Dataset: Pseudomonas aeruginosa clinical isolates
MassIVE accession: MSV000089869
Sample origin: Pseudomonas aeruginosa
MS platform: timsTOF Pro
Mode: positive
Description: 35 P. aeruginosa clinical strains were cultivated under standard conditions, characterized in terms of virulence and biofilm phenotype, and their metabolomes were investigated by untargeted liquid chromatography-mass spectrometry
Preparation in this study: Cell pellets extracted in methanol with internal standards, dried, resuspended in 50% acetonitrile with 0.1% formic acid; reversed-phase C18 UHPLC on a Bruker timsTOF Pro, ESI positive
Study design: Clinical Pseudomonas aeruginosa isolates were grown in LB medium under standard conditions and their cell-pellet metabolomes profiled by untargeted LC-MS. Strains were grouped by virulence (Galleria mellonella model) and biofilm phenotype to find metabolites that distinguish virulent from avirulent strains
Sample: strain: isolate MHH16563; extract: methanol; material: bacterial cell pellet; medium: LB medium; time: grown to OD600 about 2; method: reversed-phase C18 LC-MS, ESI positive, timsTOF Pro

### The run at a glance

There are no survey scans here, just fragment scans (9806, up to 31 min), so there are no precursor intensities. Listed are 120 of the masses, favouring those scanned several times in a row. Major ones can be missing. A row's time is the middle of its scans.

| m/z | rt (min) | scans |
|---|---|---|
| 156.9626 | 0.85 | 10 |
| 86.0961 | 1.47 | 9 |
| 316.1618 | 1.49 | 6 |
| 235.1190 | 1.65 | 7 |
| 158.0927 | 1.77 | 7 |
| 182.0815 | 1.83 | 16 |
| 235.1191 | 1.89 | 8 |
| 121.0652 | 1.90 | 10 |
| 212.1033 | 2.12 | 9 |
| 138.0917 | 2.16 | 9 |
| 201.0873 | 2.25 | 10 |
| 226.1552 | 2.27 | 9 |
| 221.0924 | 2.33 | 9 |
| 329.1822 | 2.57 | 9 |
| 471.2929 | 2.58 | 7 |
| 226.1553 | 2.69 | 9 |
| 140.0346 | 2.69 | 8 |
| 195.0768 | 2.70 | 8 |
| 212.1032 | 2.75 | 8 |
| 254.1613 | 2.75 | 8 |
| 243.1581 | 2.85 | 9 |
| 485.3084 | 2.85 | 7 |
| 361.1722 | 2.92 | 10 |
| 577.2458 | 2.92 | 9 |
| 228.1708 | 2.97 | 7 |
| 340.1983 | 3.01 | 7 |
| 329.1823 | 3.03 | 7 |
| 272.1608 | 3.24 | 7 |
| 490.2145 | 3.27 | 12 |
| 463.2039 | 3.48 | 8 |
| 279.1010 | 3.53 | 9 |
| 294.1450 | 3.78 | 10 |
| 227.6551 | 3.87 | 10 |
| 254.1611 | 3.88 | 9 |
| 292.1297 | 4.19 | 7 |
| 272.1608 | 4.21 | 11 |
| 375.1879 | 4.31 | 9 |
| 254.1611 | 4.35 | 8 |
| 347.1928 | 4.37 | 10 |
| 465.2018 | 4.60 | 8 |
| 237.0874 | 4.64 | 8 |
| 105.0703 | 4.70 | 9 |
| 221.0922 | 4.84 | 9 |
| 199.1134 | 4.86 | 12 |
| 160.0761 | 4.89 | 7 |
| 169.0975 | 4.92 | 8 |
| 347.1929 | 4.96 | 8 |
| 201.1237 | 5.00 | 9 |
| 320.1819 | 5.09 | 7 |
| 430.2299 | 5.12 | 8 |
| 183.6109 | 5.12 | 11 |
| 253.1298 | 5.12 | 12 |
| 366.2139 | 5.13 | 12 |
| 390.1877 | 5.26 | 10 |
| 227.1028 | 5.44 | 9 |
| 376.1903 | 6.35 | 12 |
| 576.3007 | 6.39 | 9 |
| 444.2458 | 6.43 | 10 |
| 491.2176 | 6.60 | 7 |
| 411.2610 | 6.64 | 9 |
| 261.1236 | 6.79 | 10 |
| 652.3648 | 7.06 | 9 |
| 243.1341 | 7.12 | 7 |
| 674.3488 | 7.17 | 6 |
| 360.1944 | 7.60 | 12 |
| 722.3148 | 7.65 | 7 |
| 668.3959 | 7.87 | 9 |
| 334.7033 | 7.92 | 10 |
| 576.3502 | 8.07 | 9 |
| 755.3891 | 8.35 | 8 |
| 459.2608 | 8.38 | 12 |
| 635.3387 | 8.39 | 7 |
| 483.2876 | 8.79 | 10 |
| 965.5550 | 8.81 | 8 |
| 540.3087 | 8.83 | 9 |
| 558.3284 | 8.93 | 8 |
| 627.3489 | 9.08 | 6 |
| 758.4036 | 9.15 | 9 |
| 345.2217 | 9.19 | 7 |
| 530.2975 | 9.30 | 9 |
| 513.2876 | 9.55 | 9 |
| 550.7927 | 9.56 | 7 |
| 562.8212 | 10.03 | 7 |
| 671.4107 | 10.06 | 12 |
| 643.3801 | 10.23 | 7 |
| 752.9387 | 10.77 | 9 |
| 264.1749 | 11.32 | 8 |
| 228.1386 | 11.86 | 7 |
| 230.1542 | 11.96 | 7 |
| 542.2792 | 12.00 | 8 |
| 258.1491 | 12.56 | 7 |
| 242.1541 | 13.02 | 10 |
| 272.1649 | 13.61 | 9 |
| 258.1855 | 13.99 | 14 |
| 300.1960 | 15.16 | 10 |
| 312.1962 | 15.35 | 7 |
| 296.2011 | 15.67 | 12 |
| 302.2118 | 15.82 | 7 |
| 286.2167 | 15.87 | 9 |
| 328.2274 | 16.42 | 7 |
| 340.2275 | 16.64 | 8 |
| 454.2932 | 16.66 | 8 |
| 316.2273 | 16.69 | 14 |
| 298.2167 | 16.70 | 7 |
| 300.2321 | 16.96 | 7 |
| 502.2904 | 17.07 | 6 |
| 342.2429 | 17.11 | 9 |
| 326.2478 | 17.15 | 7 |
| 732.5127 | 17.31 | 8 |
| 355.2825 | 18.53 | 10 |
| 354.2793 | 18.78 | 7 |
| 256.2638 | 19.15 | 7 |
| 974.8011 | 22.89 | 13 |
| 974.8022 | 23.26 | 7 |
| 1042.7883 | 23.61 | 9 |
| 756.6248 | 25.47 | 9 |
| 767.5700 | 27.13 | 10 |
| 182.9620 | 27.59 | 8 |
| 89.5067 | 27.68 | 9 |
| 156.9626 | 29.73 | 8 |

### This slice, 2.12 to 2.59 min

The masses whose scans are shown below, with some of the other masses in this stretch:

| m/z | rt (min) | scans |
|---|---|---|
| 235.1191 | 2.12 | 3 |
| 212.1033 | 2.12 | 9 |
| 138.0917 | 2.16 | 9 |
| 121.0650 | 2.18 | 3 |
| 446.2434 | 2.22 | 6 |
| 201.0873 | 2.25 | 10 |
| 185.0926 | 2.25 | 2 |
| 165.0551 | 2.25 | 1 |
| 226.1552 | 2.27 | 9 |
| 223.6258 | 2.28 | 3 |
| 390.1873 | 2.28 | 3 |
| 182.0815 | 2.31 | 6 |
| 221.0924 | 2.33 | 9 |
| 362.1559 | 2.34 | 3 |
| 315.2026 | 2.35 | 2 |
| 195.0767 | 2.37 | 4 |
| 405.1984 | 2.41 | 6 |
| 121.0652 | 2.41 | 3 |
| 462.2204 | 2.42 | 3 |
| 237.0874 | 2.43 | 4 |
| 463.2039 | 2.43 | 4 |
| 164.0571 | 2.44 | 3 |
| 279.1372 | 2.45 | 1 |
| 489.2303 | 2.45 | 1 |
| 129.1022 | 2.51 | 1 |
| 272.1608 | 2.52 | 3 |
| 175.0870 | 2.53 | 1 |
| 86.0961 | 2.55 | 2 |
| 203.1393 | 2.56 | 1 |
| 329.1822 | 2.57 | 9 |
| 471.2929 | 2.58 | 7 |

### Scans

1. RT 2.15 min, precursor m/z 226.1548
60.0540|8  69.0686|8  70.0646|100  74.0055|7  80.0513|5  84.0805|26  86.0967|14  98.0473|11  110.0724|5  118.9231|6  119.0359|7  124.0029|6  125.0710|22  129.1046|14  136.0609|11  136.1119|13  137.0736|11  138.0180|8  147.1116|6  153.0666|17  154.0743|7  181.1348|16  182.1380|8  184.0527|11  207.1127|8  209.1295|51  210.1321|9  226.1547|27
Best ion formula, uncertain: C11H20N3O2+.
Annotated peaks: 70.0646: C4H8N+ (loss of C7H12N2O2) | 84.0805: C5H10N+ (loss of C6H10N2O2) | 86.0967: C5H12N+ (loss of C6H8N2O2) | 110.0724: C5H8N3+ (loss of C6H12O2) | 125.0710: C6H9N2O+ (loss of C5H11NO) | 136.1119: C9H14N+ (loss of C2H6N2O2) | 153.0666: C7H9N2O2+ (loss of C4H11N) | 181.1348: C10H17N2O+ (loss of CH3NO) | 209.1295: C11H17N2O2+ (loss of NH3) | 226.1547: precursor

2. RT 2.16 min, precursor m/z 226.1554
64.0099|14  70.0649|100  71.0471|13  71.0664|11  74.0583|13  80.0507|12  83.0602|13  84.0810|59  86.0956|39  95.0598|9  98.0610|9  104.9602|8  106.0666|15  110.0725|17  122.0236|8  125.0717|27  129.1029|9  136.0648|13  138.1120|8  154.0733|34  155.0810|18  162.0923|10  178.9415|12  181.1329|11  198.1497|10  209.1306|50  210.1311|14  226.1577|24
Best ion formula, uncertain: C11H20N3O2+.
Possible structures (probability): 7% Pilocarpine, CCC1C(=O)OCC1Cc1cncn1C as [M+NH4]+ | 4% NCCCCC1NC(=O)C2CCCN2C1=O as [M+H]+ | 89% none of these
Annotated peaks: 70.0649: C4H8N+ (loss of C7H12N2O2) | 83.0602: C4H7N2+ (loss of C7H13NO2) | 84.0810: C5H10N+ (loss of C6H10N2O2) | 86.0956: C5H12N+ (loss of C6H8N2O2) | 95.0598: C5H7N2+ (loss of C6H13NO2) | 98.0610: C5H8NO+ (loss of C6H12N2O) | 122.0236: C6H4NO2+ | 125.0717: C6H9N2O+ (loss of C5H11NO) | 129.1029: C6H13N2O+ (loss of C5H7NO) | 154.0733: C7H10N2O2+• | 155.0810: C7H11N2O2+ (loss of C4H9N) | 162.0923: C10H12NO+ | 181.1329: C10H17N2O+ (loss of CH3NO) | 226.1577: precursor

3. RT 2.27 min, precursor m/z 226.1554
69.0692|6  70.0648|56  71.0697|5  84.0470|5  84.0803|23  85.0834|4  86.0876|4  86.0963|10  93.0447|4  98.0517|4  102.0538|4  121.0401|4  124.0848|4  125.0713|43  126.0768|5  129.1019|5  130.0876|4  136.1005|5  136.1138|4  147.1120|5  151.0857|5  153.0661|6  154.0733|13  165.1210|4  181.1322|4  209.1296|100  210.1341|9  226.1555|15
Likely formula C11H19N3O2 ([M+H]+, ion C11H20N3O2+). Class: Carboxylic acids and derivatives.
Annotated peaks: 69.0692: C5H9+ (loss of C6H11N3O2) | 70.0648: C4H8N+ (loss of C7H12N2O2) | 84.0803: C5H10N+ (loss of C6H10N2O2) | 86.0963: C5H12N+ (loss of C6H8N2O2) | 93.0447: C5H5N2+ (loss of C6H15NO2) | 121.0401: C6H5N2O+ | 125.0713: C6H9N2O+ (loss of C5H11NO) | 129.1019: C6H13N2O+ (loss of C5H7NO) | 153.0661: C7H9N2O2+ (loss of C4H11N) | 154.0733: C7H10N2O2+• | 209.1296: C11H17N2O2+ (loss of NH3) | 226.1555: precursor

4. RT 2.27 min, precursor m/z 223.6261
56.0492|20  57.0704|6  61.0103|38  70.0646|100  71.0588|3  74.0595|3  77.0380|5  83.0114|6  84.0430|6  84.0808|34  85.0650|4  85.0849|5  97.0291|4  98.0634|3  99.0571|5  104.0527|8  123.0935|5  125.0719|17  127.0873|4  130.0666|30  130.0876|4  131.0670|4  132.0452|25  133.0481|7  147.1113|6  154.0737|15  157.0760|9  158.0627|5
No confident match or formula.

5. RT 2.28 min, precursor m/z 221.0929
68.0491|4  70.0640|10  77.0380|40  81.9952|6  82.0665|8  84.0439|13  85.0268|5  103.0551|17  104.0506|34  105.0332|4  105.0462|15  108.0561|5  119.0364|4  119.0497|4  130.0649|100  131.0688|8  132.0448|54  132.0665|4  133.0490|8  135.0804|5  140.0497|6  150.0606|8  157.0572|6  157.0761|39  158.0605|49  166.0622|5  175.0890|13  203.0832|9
Best ion formula, uncertain: C11H13N2O3+.
Possible structures for C11H12N2O3 [M+H]+ (probability): 10% Oxindolylalanine, NC(CC1C(=O)Nc2ccccc21)C(=O)O | 6% 2-hydroxy-tryptophan, NC(Cc1c(O)[nH]c2ccccc12)C(=O)O | 84% none of these
Annotated peaks: 68.0491: C4H6N+ (loss of C7H7NO3) | 77.0380: C6H5+ (loss of C5H8N2O3) | 84.0439: C4H6NO+ (loss of C7H7NO2) | 103.0551: C8H7+ (loss of C3H6N2O3) | 104.0506: C7H6N+ (loss of C4H7NO3) | 105.0332: C7H5O+ (loss of C4H8N2O2) | 119.0497: C8H7O+ (loss of C3H6N2O2) | 130.0649: C9H8N+ (loss of C2H5NO3) | 132.0448: C8H6NO+ (loss of C3H7NO2) | 132.0665: C5H10NO3+ (loss of C6H3N) | 135.0804: C9H11O+ (loss of C2H2N2O2) | 140.0497: C10H6N+ | 157.0761: C10H9N2+ (loss of CH2O2 + H2O) | 158.0605: C10H8NO+ (loss of CH5NO2)

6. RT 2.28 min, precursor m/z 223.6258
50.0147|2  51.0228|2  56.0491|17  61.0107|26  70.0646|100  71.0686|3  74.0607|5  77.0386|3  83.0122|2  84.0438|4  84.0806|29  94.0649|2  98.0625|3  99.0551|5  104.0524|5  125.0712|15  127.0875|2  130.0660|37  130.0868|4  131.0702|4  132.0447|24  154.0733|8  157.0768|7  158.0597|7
Not annotated.

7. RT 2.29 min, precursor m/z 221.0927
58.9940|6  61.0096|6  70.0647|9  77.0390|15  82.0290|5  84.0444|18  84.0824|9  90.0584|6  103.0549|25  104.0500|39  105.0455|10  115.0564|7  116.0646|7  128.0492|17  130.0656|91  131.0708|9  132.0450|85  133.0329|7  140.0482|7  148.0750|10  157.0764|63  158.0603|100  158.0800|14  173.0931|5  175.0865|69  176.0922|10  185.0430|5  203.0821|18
Likely formula C11H12N2O3 ([M+H]+, ion C11H13N2O3+). Class: Indoles and derivatives.
Possible structures for C11H12N2O3 [M+H]+ (probability): 26% Oxindolylalanine, NC(CC1C(=O)Nc2ccccc21)C(=O)O | 5% 2-amino-3-(3-hydroxyindol-3-yl)propanoic acid, NC(CC1(O)C=Nc2ccccc21)C(=O)O | 4% 2-(3-amino-2-oxo-3,4-dihydro-1H-quinolin-4-yl)acetic acid, NC1C(=O)Nc2ccccc2C1CC(=O)O | 3% NC1CC2(O)C(O)c3ccccc3N2C1=O (in silico) | 62% none of these
Annotated peaks: 70.0647: C4H8N+ (loss of C7H5NO3) | 77.0390: C6H5+ (loss of C5H8N2O3) | 82.0290: C4H4NO+ (loss of C7H9NO2) | 84.0444: C4H6NO+ (loss of C7H7NO2) | 103.0549: C8H7+ (loss of C3H6N2O3) | 104.0500: C7H6N+ (loss of C4H7NO3) | 105.0455: C6H5N2+ (loss of C5H8O3) | 128.0492: C9H6N+ (loss of C2H7NO3) | 130.0656: C9H8N+ (loss of C2H5NO3) | 132.0450: C8H6NO+ (loss of C3H7NO2) | 148.0750: C9H10NO+ (loss of C2H3NO2) | 157.0764: C10H9N2+ (loss of CH2O2 + H2O) | 158.0603: C10H8NO+ (loss of CH5NO2) | 175.0865: C10H11N2O+ (loss of CH2O2) | 203.0821: C11H11N2O2+ (loss of H2O)

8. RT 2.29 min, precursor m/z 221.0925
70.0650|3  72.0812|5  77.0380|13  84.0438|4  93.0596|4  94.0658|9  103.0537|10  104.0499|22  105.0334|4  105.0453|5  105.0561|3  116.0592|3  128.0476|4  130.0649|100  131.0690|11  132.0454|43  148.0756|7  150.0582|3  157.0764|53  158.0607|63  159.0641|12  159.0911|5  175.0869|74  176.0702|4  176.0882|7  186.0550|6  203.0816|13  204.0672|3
Likely formula C11H12N2O3 ([M+H]+, ion C11H13N2O3+).
Possible structures for C11H12N2O3 [M+H]+ (probability): 26% Oxindolylalanine, NC(CC1C(=O)Nc2ccccc21)C(=O)O | 5% 2-amino-3-(3-hydroxyindol-3-yl)propanoic acid, NC(CC1(O)C=Nc2ccccc21)C(=O)O | 4% 2-(3-amino-2-oxo-3,4-dihydro-1H-quinolin-4-yl)acetic acid, NC1C(=O)Nc2ccccc2C1CC(=O)O | 3% NC1CC2(O)C(O)c3ccccc3N2C1=O (in silico) | 62% none of these
Annotated peaks: 77.0380: C6H5+ (loss of C5H8N2O3) | 84.0438: C4H6NO+ (loss of C7H7NO2) | 94.0658: C6H8N+ (loss of C5H5NO3) | 103.0537: C8H7+ (loss of C3H6N2O3) | 104.0499: C7H6N+ (loss of C4H7NO3) | 105.0453: C6H5N2+ (loss of C5H8O3) | 130.0649: C9H8N+ (loss of C2H5NO3) | 132.0454: C8H6NO+ (loss of C3H7NO2) | 148.0756: C9H10NO+ (loss of C2H3NO2) | 157.0764: C10H9N2+ (loss of CH2O2 + H2O) | 158.0607: C10H8NO+ (loss of CH5NO2) | 159.0911: C10H11N2+ (loss of CH2O3) | 175.0869: C10H11N2O+ (loss of CH2O2) | 176.0702: C10H10NO2+ (loss of CH3NO) | 186.0550: C11H8NO2+ (loss of H2O + NH3) | 203.0816: C11H11N2O2+ (loss of H2O)

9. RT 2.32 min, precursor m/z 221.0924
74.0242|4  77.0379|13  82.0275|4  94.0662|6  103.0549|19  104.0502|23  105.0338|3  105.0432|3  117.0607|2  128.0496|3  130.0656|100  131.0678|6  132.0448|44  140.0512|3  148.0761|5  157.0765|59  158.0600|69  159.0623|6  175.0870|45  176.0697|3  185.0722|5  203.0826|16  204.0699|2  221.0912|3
Likely formula C11H12N2O3 ([M+H]+, ion C11H13N2O3+).
Possible structures for C11H12N2O3 [M+H]+ (probability): 26% Oxindolylalanine, NC(CC1C(=O)Nc2ccccc21)C(=O)O | 5% 2-amino-3-(3-hydroxyindol-3-yl)propanoic acid, NC(CC1(O)C=Nc2ccccc21)C(=O)O | 4% 2-(3-amino-2-oxo-3,4-dihydro-1H-quinolin-4-yl)acetic acid, NC1C(=O)Nc2ccccc2C1CC(=O)O | 3% NC1CC2(O)C(O)c3ccccc3N2C1=O (in silico) | 62% none of these
Annotated peaks: 77.0379: C6H5+ (loss of C5H8N2O3) | 94.0662: C6H8N+ (loss of C5H5NO3) | 103.0549: C8H7+ (loss of C3H6N2O3) | 104.0502: C7H6N+ (loss of C4H7NO3) | 130.0656: C9H8N+ (loss of C2H5NO3) | 132.0448: C8H6NO+ (loss of C3H7NO2) | 148.0761: C9H10NO+ (loss of C2H3NO2) | 157.0765: C10H9N2+ (loss of CH2O2 + H2O) | 158.0600: C10H8NO+ (loss of CH5NO2) | 175.0870: C10H11N2O+ (loss of CH2O2) | 185.0722: C11H9N2O+ (loss of 2 H2O) | 203.0826: C11H11N2O2+ (loss of H2O) | 221.0912: precursor

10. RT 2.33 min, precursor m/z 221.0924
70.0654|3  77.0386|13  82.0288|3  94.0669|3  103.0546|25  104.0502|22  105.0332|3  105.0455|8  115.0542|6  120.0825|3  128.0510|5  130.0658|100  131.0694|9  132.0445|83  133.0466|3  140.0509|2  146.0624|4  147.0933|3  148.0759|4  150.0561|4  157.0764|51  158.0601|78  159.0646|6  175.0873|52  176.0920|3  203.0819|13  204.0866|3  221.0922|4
Likely formula C11H12N2O3 ([M+H]+, ion C11H13N2O3+).
Possible structures for C11H12N2O3 [M+H]+ (probability): 26% Oxindolylalanine, NC(CC1C(=O)Nc2ccccc21)C(=O)O | 5% 2-amino-3-(3-hydroxyindol-3-yl)propanoic acid, NC(CC1(O)C=Nc2ccccc21)C(=O)O | 4% 2-(3-amino-2-oxo-3,4-dihydro-1H-quinolin-4-yl)acetic acid, NC1C(=O)Nc2ccccc2C1CC(=O)O | 3% NC1CC2(O)C(O)c3ccccc3N2C1=O (in silico) | 62% none of these
Annotated peaks: 77.0386: C6H5+ (loss of C5H8N2O3) | 103.0546: C8H7+ (loss of C3H6N2O3) | 104.0502: C7H6N+ (loss of C4H7NO3) | 105.0455: C6H5N2+ (loss of C5H8O3) | 115.0542: C9H7+ (loss of C2H6N2O3) | 130.0658: C9H8N+ (loss of C2H5NO3) | 132.0445: C8H6NO+ (loss of C3H7NO2) | 157.0764: C10H9N2+ (loss of CH2O2 + H2O) | 158.0601: C10H8NO+ (loss of CH5NO2) | 175.0873: C10H11N2O+ (loss of CH2O2) | 203.0819: C11H11N2O2+ (loss of H2O) | 221.0922: precursor

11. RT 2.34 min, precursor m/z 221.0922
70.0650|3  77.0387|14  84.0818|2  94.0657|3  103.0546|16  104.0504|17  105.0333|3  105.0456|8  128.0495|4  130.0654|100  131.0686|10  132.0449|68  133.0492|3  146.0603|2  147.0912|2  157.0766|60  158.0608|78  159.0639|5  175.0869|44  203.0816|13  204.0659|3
Likely formula C11H12N2O3 ([M+H]+, ion C11H13N2O3+).
Possible structures for C11H12N2O3 [M+H]+ (probability): 26% Oxindolylalanine, NC(CC1C(=O)Nc2ccccc21)C(=O)O | 5% 2-amino-3-(3-hydroxyindol-3-yl)propanoic acid, NC(CC1(O)C=Nc2ccccc21)C(=O)O | 4% 2-(3-amino-2-oxo-3,4-dihydro-1H-quinolin-4-yl)acetic acid, NC1C(=O)Nc2ccccc2C1CC(=O)O | 3% NC1CC2(O)C(O)c3ccccc3N2C1=O (in silico) | 62% none of these
Annotated peaks: 77.0387: C6H5+ (loss of C5H8N2O3) | 103.0546: C8H7+ (loss of C3H6N2O3) | 104.0504: C7H6N+ (loss of C4H7NO3) | 105.0456: C6H5N2+ (loss of C5H8O3) | 128.0495: C9H6N+ (loss of C2H7NO3) | 130.0654: C9H8N+ (loss of C2H5NO3) | 132.0449: C8H6NO+ (loss of C3H7NO2) | 157.0766: C10H9N2+ (loss of CH2O2 + H2O) | 158.0608: C10H8NO+ (loss of CH5NO2) | 175.0869: C10H11N2O+ (loss of CH2O2) | 203.0816: C11H11N2O2+ (loss of H2O)

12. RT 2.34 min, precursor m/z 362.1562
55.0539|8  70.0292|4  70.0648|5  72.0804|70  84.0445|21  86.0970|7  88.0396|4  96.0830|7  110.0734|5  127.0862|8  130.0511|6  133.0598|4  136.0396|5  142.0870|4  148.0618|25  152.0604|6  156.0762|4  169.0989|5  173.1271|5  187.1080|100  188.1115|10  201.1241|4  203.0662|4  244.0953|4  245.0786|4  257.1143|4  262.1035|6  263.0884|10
[M+H]+ of C14H23N3O8; a weak lead is Asp-Val-Glu, CC(C)C(NC(=O)C(N)CC(=O)O)C(=O)NC(CCC(=O)O)C(=O)O or something close to it.
Possible structures for C14H23N3O8 [M+H]+ (probability): 42% Asp-Val-Glu, CC(C)C(NC(=O)C(N)CC(=O)O)C(=O)NC(CCC(=O)O)C(=O)O | 7% Val-Asp-Glu, CC(C)C(N)C(=O)NC(CC(=O)O)C(=O)NC(CCC(=O)O)C(=O)O | 51% none of these
Annotated peaks: 55.0539: C4H7+ | 70.0292: C3H4NO+ | 70.0648: C4H8N+ | 72.0804: C4H10N+ | 84.0445: C4H6NO+ | 86.0970: C5H12N+ | 88.0396: C3H6NO2+ | 127.0862: C6H11N2O+ | 130.0511: C5H8NO3+ | 136.0396: C7H6NO2+ | 142.0870: C7H12NO2+ | 156.0762: C6H10N3O2+ | 187.1080: C8H15N2O3+ (loss of C6H9NO5) | 201.1241: C9H17N2O3+ (loss of C5H7NO5) | 257.1143: C11H17N2O5+ (loss of C3H7NO3) | 262.1035: C9H16N3O6+ (loss of C5H8O2) | 263.0884: C9H15N2O7+ (loss of C5H9NO)

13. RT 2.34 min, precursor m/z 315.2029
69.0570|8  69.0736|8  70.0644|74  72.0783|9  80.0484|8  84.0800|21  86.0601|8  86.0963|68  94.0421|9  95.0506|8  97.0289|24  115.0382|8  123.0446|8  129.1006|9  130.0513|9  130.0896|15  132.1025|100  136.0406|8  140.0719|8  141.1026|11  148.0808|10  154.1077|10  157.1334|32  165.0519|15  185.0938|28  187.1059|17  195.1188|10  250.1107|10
Best ion formula, uncertain: C14H27N4O4+.
Annotated peaks: 70.0644: C4H8N+ | 84.0800: C5H10N+ | 86.0601: C4H8NO+ | 86.0963: C5H12N+ | 97.0289: C5H5O2+ | 123.0446: C7H7O2+ (loss of C7H20N4O2) | 132.1025: C6H14NO2+ (loss of C8H13N3O2) | 140.0719: C7H10NO2+ (loss of C7H17N3O2) | 141.1026: C7H13N2O+ (loss of C7H14N2O3) | 157.1334: C8H17N2O+ (loss of C6H10N2O3)

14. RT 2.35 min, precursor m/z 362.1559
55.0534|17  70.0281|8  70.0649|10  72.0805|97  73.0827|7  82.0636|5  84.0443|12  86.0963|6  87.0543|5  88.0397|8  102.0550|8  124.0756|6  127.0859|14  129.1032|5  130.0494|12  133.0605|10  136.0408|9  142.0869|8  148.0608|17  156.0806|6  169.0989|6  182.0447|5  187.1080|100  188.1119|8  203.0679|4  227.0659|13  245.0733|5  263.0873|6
[M+H]+ of C14H23N3O8; a weak lead is Asp-Val-Glu, CC(C)C(NC(=O)C(N)CC(=O)O)C(=O)NC(CCC(=O)O)C(=O)O or something close to it.
Possible structures for C14H23N3O8 [M+H]+ (probability): 42% Asp-Val-Glu, CC(C)C(NC(=O)C(N)CC(=O)O)C(=O)NC(CCC(=O)O)C(=O)O | 7% Val-Asp-Glu, CC(C)C(N)C(=O)NC(CC(=O)O)C(=O)NC(CCC(=O)O)C(=O)O | 51% none of these
Annotated peaks: 55.0534: C4H7+ | 70.0281: C3H4NO+ | 70.0649: C4H8N+ | 72.0805: C4H10N+ | 84.0443: C4H6NO+ | 86.0963: C5H12N+ | 88.0397: C3H6NO2+ | 102.0550: C4H8NO2+ | 124.0756: C7H10NO+ | 127.0859: C6H11N2O+ | 129.1032: C6H13N2O+ | 130.0494: C5H8NO3+ | 133.0605: C4H9N2O3+ | 142.0869: C7H12NO2+ | 148.0608: C5H10NO4+ | 156.0806: C11H10N+ | 182.0447: C8H8NO4+ (loss of C6H16N2O4) | 187.1080: C8H15N2O3+ (loss of C6H9NO5) | 227.0659: C9H11N2O5+ (loss of C5H13NO3) | 263.0873: C9H15N2O7+ (loss of C5H9NO)

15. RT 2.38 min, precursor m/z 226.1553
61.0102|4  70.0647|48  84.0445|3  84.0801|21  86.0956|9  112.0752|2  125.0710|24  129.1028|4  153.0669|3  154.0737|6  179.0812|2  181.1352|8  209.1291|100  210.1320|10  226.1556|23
Likely formula C11H19N3O2 ([M+H]+, ion C11H20N3O2+).
Annotated peaks: 70.0647: C4H8N+ (loss of C7H12N2O2) | 84.0801: C5H10N+ (loss of C6H10N2O2) | 86.0956: C5H12N+ (loss of C6H8N2O2) | 125.0710: C6H9N2O+ (loss of C5H11NO) | 209.1291: C11H17N2O2+ (loss of NH3) | 226.1556: precursor

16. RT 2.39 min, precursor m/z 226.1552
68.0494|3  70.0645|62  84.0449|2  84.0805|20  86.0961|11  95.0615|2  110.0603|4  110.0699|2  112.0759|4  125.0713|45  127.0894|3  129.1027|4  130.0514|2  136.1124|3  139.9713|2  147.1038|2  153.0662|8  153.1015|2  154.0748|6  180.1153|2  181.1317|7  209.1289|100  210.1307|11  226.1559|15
Likely formula C11H19N3O2 ([M+H]+, ion C11H20N3O2+).
Annotated peaks: 70.0645: C4H8N+ (loss of C7H12N2O2) | 84.0805: C5H10N+ (loss of C6H10N2O2) | 86.0961: C5H12N+ (loss of C6H8N2O2) | 112.0759: C6H10NO+ (loss of C5H10N2O) | 125.0713: C6H9N2O+ (loss of C5H11NO) | 129.1027: C6H13N2O+ (loss of C5H7NO) | 153.0662: C7H9N2O2+ (loss of C4H11N) | 209.1289: C11H17N2O2+ (loss of NH3) | 226.1559: precursor

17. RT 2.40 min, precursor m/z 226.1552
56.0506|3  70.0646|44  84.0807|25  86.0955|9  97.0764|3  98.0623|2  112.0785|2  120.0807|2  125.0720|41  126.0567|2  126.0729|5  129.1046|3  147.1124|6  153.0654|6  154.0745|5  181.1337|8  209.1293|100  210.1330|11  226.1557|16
Likely formula C11H19N3O2 ([M+H]+, ion C11H20N3O2+).
Annotated peaks: 70.0646: C4H8N+ (loss of C7H12N2O2) | 84.0807: C5H10N+ (loss of C6H10N2O2) | 125.0720: C6H9N2O+ (loss of C5H11NO) | 147.1124: C6H15N2O2+ (loss of C5H5N) | 153.0654: C7H9N2O2+ (loss of C4H11N) | 181.1337: C10H17N2O+ (loss of CH3NO) | 209.1293: C11H17N2O2+ (loss of NH3) | 226.1557: precursor

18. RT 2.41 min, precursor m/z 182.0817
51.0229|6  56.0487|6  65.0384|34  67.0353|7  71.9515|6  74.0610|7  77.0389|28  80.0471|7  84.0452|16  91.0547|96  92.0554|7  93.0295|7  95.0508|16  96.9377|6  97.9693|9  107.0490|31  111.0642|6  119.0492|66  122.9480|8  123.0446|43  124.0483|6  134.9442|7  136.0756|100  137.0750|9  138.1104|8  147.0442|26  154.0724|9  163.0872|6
Tentative: Tyrosine (C9H11NO3, [M+H]+), NC(Cc1ccc(O)cc1)C(=O)O, or a close isomer.
Annotated peaks: 51.0229: C4H3+ (loss of C5H9NO3) | 65.0384: C5H5+ (loss of C4H7NO3) | 77.0389: C6H5+ (loss of C3H7NO3) | 91.0547: C7H7+ (loss of C2H5NO3) | 107.0490: C7H7O+ (loss of C2H5NO2) | 119.0492: C8H7O+ (loss of CH5NO2) | 123.0446: C7H7O2+ (loss of C2H5NO) | 136.0756: C8H10NO+ (loss of CH2O2) | 147.0442: C9H7O2+ (loss of H2O + NH3)

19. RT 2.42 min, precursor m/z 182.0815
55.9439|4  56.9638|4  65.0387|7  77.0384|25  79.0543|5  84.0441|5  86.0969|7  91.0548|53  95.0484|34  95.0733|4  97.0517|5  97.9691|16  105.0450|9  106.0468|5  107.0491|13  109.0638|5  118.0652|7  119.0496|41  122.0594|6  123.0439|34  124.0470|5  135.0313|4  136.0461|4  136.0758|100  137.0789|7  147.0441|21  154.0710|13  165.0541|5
[M+H]+ of C9H11NO3. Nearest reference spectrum Tyrosine, NC(Cc1ccc(O)cc1)C(=O)O; the fit is partial, so an isomer is as likely.
Annotated peaks: 65.0387: C5H5+ (loss of C4H7NO3) | 77.0384: C6H5+ (loss of C3H7NO3) | 91.0548: C7H7+ (loss of C2H5NO3) | 95.0484: C6H7O+ (loss of C3H5NO2) | 107.0491: C7H7O+ (loss of C2H5NO2) | 118.0652: C8H8N+ (loss of CH2O2 + H2O) | 119.0496: C8H7O+ (loss of CH5NO2) | 123.0439: C7H7O2+ (loss of C2H5NO) | 136.0758: C8H10NO+ (loss of CH2O2) | 147.0441: C9H7O2+ (loss of H2O + NH3) | 165.0541: C9H9O3+ (loss of NH3)

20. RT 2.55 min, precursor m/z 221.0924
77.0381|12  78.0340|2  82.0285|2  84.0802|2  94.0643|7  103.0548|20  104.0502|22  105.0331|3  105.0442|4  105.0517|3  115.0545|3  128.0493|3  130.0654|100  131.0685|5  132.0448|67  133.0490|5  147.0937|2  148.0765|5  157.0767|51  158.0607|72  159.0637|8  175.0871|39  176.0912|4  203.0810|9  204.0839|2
Likely formula C11H12N2O3 ([M+H]+, ion C11H13N2O3+). Class: Indoles and derivatives.
Possible structures for C11H12N2O3 [M+H]+ (probability): 26% Oxindolylalanine, NC(CC1C(=O)Nc2ccccc21)C(=O)O | 5% 2-amino-3-(3-hydroxyindol-3-yl)propanoic acid, NC(CC1(O)C=Nc2ccccc21)C(=O)O | 4% 2-(3-amino-2-oxo-3,4-dihydro-1H-quinolin-4-yl)acetic acid, NC1C(=O)Nc2ccccc2C1CC(=O)O | 3% NC1CC2(O)C(O)c3ccccc3N2C1=O (in silico) | 62% none of these
Annotated peaks: 77.0381: C6H5+ (loss of C5H8N2O3) | 103.0548: C8H7+ (loss of C3H6N2O3) | 104.0502: C7H6N+ (loss of C4H7NO3) | 130.0654: C9H8N+ (loss of C2H5NO3) | 132.0448: C8H6NO+ (loss of C3H7NO2) | 148.0765: C9H10NO+ (loss of C2H3NO2) | 157.0767: C10H9N2+ (loss of CH2O2 + H2O) | 158.0607: C10H8NO+ (loss of CH5NO2) | 175.0871: C10H11N2O+ (loss of CH2O2) | 203.0810: C11H11N2O2+ (loss of H2O)

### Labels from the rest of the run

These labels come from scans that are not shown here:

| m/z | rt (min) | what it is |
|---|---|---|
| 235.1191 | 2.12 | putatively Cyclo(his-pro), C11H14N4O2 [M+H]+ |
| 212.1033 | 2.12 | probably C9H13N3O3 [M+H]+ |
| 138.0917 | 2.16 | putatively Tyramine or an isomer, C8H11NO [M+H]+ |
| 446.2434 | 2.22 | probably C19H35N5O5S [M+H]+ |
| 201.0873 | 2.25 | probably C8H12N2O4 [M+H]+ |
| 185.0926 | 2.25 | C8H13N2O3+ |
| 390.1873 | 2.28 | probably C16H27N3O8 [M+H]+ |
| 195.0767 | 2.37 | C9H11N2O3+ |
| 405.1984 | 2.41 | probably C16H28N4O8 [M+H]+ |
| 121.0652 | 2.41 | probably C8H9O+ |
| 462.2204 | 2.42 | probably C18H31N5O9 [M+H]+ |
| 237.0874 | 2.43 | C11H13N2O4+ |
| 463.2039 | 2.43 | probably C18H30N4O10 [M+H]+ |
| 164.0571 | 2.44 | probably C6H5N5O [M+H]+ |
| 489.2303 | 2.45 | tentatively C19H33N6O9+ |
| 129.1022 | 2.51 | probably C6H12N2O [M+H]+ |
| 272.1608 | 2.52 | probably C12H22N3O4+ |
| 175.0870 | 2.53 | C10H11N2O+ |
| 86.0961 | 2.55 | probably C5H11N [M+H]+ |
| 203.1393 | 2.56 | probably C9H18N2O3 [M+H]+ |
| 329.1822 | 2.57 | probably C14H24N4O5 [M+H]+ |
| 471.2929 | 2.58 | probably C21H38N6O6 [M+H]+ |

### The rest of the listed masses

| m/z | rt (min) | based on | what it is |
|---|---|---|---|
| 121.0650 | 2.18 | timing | probably [M+H-NH3]+ of the molecule that gives 138.0917 (putatively Tyramine or an isomer) |
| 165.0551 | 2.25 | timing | probably [M+H-NH3]+ of the molecule that gives 182.0815 (tentatively Tyrosine or an isomer) |
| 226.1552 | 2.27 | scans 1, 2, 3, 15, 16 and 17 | probably C11H19N3O2 [M+H]+ |
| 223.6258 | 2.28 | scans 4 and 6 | not assigned |
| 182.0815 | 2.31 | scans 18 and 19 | tentatively Tyrosine or an isomer, C9H11NO3 [M+H]+ |
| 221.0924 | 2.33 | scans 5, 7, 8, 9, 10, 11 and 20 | probably C11H12N2O3 [M+H]+ |
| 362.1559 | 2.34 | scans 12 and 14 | tentatively Asp-Val-Glu or an isomer, C14H23N3O8 [M+H]+ |
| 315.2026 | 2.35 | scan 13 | tentatively C14H27N4O4+ |
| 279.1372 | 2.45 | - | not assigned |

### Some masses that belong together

- At 2.16 min, 2 masses probably come from one molecule, putatively Tyramine or an isomer (C8H11NO): 138.0917 [M+H]+ and 121.0650 [M+H-NH3]+.
- At 2.31 min, 2 masses probably come from one molecule, tentatively Tyrosine or an isomer (C9H11NO3): 182.0815 [M+H]+ and 165.0551 [M+H-NH3]+.